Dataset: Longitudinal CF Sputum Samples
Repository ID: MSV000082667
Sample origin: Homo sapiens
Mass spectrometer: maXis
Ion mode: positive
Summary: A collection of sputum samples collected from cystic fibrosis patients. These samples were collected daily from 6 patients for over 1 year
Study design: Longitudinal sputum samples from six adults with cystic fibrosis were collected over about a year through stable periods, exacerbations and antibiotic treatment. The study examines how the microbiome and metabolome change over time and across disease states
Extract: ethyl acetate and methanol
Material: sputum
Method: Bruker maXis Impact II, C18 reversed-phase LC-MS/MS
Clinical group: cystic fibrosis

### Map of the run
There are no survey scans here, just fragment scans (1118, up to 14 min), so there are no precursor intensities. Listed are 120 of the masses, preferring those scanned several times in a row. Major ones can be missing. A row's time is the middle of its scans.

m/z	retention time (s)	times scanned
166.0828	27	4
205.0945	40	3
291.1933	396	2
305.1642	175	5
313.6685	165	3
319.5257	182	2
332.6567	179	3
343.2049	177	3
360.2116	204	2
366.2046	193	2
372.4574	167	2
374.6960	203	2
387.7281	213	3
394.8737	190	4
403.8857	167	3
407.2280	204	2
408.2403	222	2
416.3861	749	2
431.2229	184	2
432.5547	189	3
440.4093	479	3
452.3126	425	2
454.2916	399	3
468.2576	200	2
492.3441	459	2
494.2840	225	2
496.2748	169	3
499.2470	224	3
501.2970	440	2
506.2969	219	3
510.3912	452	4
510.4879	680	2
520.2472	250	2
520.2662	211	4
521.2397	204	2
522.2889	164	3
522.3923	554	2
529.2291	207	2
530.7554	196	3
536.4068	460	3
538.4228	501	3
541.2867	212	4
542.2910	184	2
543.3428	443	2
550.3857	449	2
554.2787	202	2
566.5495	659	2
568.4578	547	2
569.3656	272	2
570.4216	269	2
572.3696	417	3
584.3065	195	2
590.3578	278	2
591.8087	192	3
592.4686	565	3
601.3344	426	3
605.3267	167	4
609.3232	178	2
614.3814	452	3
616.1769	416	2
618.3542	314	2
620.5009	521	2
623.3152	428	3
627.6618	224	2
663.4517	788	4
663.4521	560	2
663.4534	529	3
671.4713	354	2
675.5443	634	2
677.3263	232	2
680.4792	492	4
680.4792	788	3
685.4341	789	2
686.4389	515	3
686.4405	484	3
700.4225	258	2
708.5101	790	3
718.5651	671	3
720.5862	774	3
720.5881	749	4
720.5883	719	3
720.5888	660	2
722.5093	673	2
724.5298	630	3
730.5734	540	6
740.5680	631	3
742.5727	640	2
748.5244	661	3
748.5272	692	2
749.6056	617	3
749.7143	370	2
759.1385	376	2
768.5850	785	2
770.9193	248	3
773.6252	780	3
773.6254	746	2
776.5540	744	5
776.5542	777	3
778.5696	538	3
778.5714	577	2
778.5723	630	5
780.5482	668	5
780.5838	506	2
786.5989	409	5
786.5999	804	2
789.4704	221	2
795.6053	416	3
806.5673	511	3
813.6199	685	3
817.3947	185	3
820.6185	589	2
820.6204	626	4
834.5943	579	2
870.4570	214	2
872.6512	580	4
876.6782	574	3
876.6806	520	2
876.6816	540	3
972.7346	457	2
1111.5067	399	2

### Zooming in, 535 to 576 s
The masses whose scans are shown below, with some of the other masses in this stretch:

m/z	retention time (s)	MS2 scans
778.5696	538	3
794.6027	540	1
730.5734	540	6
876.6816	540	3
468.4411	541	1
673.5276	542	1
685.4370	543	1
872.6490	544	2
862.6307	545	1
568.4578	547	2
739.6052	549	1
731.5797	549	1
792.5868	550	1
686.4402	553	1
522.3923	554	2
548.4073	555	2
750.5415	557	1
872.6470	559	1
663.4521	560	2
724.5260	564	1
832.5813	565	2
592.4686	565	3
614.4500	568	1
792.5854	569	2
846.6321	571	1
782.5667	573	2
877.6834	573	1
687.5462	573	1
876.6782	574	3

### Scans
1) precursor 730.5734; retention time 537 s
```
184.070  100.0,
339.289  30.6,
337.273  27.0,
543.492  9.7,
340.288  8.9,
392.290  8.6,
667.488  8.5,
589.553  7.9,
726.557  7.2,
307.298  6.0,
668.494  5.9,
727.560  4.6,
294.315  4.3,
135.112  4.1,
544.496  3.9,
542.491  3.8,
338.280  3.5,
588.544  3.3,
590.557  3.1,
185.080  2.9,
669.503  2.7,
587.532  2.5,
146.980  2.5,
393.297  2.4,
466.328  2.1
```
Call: Composition C41H81NO7P+; not identified further.

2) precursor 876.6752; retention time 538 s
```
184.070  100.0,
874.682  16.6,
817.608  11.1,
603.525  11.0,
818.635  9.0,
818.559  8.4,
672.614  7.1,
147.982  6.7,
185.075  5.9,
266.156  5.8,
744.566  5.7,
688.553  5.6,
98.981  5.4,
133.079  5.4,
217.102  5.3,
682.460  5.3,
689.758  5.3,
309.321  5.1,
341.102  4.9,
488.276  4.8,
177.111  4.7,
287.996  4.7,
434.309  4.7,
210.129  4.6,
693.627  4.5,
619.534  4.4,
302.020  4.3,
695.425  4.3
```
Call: Tentative composition C52H95NO7P+. A better scan would help confirm this.

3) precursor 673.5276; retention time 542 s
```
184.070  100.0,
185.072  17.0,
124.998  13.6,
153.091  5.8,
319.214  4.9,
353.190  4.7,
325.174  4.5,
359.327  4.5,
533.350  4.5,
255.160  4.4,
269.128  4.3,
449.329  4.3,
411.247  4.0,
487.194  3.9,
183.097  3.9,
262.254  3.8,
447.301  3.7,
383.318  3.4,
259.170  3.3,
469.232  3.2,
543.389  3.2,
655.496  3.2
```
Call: Tentative composition C37H74N2O6P+.

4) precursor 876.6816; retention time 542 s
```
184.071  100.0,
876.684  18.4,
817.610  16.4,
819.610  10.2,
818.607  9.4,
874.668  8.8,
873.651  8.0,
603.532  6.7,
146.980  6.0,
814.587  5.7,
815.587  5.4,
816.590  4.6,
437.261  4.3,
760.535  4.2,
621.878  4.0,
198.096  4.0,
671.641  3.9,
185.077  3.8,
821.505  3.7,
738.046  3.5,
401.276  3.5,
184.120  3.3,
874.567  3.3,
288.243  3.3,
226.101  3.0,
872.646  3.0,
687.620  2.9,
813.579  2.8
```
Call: Probably PC O-44:6, C52H94NO7P, as [M+H]+.
Fragment ions: 184.071 = C5H15NO4P+; 603.532 = C39H71O4+; 817.610 = C49H86O7P+ (loss of C3H9N); 818.607 = C48H85NO7P+ (loss of C4H10); 876.684 = C52H95NO7P+ (precursor)

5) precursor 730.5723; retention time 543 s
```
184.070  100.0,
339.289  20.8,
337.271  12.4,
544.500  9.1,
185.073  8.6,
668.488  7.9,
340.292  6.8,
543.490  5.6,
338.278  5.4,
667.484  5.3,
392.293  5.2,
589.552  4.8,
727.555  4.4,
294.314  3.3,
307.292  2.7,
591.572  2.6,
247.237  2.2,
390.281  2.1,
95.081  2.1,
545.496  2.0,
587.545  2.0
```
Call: Composition C41H81NO7P+; not identified further.

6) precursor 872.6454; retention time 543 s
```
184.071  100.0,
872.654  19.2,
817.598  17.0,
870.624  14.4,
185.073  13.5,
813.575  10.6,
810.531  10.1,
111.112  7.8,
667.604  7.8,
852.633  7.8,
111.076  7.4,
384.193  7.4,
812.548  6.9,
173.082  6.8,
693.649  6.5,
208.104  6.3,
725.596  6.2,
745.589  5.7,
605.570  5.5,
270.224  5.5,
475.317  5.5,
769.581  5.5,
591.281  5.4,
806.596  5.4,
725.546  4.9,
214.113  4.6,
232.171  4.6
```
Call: Tentative composition C52H91NO7P+. A better scan would help confirm this.

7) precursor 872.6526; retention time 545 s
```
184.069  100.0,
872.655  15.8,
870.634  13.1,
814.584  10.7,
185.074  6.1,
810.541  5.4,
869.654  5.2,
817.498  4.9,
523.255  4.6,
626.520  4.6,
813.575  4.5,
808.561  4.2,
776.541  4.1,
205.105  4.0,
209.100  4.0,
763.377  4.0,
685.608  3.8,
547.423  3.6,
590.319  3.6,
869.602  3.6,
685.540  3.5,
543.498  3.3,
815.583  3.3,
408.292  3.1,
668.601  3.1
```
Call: Tentative composition C52H91NO7P+. A better scan would help confirm this.

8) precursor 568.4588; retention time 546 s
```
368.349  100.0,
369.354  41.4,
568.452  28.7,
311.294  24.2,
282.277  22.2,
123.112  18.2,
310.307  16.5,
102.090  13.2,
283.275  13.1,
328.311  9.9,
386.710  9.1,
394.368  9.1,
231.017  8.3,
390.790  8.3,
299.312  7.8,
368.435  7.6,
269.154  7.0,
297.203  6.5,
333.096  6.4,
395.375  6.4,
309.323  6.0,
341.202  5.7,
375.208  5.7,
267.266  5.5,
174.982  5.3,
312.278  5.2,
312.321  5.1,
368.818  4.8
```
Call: C33H62NO6+; most likely C33H61NO6 as [M+H]+. No structure assigned.
Candidates for C33H61NO6 [M+H]+, with the chance of each: CCCCCCCCCCCCCCCCCC(=O)OCCN1C(C)(C)CC(OC(=O)CCC(=O)O)CC1(C)C (in silico), p=0.21; not listed, p=0.79
Fragment ions: 102.090 = C5H12NO+; 267.266 = C18H35O+; 269.154 = C18H21O2+; 282.277 = C18H36NO+; 297.203 = C17H29O4+; 310.307 = C20H40NO+; 311.294 = C20H39O2+; 368.349 = C23H46NO2+; 394.368 = C25H48NO2+; 568.452 = C33H62NO6+ (precursor)

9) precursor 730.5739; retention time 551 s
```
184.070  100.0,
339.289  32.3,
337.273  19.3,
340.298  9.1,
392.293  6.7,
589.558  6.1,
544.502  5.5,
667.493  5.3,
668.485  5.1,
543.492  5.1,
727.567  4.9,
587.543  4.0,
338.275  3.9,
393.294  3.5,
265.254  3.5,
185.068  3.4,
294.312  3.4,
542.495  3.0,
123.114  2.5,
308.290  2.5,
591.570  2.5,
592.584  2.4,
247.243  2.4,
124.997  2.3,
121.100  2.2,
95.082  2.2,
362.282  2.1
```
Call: Composition C41H81NO7P+; not identified further.

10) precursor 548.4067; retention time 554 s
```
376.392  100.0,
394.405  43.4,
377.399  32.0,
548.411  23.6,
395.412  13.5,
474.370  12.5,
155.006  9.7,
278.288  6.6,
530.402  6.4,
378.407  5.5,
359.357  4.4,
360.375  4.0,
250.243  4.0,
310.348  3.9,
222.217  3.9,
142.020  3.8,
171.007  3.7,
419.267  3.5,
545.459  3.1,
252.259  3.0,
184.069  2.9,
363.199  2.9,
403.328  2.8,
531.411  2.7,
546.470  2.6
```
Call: Probably LPE O-24:2, C29H58NO6P, as [M+H]+.
Fragment ions: 376.392 = C26H50N+; 378.407 = C26H52N+; 394.405 = C26H52NO+; 474.370 = C26H53NO4P+ (loss of C3H6O2); 548.411 = C29H59NO6P+ (precursor)

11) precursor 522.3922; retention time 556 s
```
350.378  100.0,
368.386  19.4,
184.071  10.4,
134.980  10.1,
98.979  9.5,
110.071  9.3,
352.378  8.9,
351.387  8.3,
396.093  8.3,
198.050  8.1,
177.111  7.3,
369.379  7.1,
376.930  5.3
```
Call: Probably LPE O-22:1, C27H56NO6P, as [M+H]+.
Fragment ions: 350.378 = C24H48N+; 368.386 = C24H50NO+

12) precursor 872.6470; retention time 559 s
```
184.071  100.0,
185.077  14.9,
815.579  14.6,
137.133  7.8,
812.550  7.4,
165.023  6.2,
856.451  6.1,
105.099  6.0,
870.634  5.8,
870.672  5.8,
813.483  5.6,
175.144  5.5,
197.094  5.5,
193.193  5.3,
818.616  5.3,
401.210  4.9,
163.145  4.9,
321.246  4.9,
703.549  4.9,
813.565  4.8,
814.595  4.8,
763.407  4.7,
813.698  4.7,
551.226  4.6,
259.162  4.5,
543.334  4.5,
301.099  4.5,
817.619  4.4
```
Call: Level 3: PC O-44:8 | C52H90NO7P | [M+H]+. Only the total of carbons and double bonds is known.
Fragment ions: 137.133 = C10H17+; 184.071 = C5H15NO4P+; 197.094 = C7H18O4P+; 818.616 = C52H85NO4P+ (loss of 3 H2O)

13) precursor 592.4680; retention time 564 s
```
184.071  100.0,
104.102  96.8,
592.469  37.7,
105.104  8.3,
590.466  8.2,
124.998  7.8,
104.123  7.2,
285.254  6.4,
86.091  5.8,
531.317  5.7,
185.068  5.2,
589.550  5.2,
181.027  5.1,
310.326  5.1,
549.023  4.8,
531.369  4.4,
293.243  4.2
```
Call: C32H67NO6P+; most likely C32H66NO6P as [M+H]+. No structure assigned. Likely class: Glycerophospholipids. A better scan would help confirm this.
Fragment ions: 124.998 = C2H6O4P+; 184.071 = C5H15NO4P+; 285.254 = C21H33+

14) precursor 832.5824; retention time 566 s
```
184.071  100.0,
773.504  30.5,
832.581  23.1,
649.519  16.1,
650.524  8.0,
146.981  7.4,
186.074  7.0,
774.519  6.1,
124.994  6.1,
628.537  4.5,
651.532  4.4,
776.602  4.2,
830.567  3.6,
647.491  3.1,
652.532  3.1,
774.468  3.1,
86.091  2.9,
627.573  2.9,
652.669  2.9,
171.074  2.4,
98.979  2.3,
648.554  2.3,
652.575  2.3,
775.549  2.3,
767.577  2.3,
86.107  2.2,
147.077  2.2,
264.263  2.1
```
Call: Tentative composition C46H84NNaO8P+. Likely class: Glycerophospholipids.
Fragment ions: 146.981 = C2H5NaO4P+; 773.504 = C43H75NaO8P+ (loss of C3H9N); 832.581 = C46H84NNaO8P+ (precursor)

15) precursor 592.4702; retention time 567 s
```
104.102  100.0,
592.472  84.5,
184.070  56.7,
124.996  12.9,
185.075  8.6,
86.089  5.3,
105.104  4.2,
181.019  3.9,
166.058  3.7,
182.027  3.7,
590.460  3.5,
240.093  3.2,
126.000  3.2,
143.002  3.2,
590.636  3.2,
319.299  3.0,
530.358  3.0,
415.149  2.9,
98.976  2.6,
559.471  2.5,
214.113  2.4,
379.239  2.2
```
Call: Composition C32H67NO6P+; not identified further. A better scan would help confirm this. Some main peaks are unassigned, so the spectrum may be mixed.

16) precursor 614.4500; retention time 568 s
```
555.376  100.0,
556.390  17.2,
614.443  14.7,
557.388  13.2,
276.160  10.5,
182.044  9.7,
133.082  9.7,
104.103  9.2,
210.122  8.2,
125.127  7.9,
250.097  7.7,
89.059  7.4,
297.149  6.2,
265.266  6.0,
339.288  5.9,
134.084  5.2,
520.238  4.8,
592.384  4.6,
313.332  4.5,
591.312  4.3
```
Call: Appears at about the same time as scan 13, and together they fit one molecule, C32H66NO6P, as [M+H]+ there and [M+Na]+ here. Tentatively the lipid LPC O-24:1 (C32H66NO6P, [M+Na]+). A better scan would help confirm this.
Fragment ions: 555.376 = C29H57NaO6P+ (loss of C3H9N); 557.388 = C29H59NaO6P+ (loss of C3H7N)

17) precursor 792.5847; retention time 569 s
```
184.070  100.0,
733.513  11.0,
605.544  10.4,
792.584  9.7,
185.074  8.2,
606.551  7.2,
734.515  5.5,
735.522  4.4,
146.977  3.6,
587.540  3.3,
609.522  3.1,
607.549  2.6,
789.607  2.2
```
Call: Precursor ion composition C44H84NNaO7P+; no structure assigned.
Fragment ions: 733.513 = C41H75NaO7P+ (loss of C3H9N); 735.522 = C41H77NaO7P+ (loss of C3H7N); 792.584 = C44H84NNaO7P+ (precursor)

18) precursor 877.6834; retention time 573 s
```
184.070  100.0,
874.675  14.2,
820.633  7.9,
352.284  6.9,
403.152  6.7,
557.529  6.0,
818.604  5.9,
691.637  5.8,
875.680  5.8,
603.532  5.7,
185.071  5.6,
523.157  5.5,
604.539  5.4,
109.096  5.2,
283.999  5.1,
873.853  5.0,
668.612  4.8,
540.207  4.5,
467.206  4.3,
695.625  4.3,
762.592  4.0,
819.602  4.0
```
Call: Tentative composition C52H95NO7P+. The selected precursor is its M+1 isotope peak.

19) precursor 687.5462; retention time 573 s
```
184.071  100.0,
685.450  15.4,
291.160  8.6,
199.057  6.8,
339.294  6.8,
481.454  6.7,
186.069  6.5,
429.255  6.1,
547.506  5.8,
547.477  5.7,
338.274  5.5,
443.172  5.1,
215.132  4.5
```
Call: SM 33:2;O2, C38H75N2O6P, [M+H]+; sphingomyelin by its class-specific fragments.
Fragment ions: 184.071 = C5H15NO4P+

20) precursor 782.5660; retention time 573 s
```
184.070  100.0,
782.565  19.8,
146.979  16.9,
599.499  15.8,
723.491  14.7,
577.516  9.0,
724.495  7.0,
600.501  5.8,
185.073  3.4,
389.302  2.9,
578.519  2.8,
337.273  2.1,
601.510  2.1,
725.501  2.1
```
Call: Composition C42H82NNaO8P+; not identified further. Likely class: Glycerophospholipids.
Fragment ions: 723.491 = C39H73NaO8P+ (loss of C3H9N); 782.565 = C42H82NNaO8P+ (precursor)

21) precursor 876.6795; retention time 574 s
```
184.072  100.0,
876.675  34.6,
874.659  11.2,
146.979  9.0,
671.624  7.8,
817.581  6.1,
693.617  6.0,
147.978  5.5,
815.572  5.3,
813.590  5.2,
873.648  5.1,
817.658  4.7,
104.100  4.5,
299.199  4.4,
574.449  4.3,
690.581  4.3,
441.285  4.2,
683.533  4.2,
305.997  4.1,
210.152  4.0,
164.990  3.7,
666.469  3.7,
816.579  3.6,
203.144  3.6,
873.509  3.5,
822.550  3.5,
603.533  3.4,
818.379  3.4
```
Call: Tentatively the lipid PC O-44:6 (C52H94NO7P, [M+H]+).
Fragment ions: 147.978 = C3H3NO4P+; 184.072 = C5H15NO4P+; 683.533 = C40H76O6P+; 690.581 = C39H81NO6P+; 876.675 = C52H95NO7P+ (precursor)

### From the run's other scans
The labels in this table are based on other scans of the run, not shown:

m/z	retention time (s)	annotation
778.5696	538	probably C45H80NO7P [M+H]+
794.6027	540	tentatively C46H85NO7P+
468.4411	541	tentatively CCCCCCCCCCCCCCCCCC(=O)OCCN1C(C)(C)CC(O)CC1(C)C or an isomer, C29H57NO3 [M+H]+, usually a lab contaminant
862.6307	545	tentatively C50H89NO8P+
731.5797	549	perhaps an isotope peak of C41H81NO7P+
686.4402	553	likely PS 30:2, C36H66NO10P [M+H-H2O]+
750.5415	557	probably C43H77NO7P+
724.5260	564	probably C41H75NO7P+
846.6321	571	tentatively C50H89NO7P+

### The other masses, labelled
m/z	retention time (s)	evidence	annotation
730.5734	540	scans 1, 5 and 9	probably C41H81NO7P+
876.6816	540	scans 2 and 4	likely PC O-44:6, C52H94NO7P [M+H]+
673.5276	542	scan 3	tentatively C37H74N2O6P+
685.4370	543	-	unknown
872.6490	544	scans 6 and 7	tentatively C52H91NO7P+
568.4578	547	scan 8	probably C33H61NO6 [M+H]+
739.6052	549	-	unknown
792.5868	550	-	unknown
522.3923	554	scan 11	likely LPE O-22:1, C27H56NO6P [M+H]+
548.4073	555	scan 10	likely LPE O-24:2, C29H58NO6P [M+H]+
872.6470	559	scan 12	PC O-44:8, C52H90NO7P [M+H]+
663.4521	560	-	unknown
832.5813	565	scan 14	tentatively C46H84NNaO8P+
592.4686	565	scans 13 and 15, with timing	probably [M+H]+ of the molecule that gives 614.4500 (tentatively LPC O-24:1)
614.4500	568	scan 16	tentatively LPC O-24:1, C32H66NO6P [M+Na]+
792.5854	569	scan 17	C44H84NNaO7P+
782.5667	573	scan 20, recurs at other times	C42H82NNaO8P+ (perhaps background, or a peak's tail)
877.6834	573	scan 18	perhaps an isotope peak of C52H95NO7P+
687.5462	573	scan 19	SM 33:2;O2, C38H75N2O6P [M+H]+
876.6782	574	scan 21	tentatively PC O-44:6, C52H94NO7P [M+H]+

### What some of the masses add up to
- At 568 s, 2 masses probably come from one molecule, tentatively LPC O-24:1 (C32H66NO6P): 614.4500 [M+Na]+ and 592.4686 [M+H]+.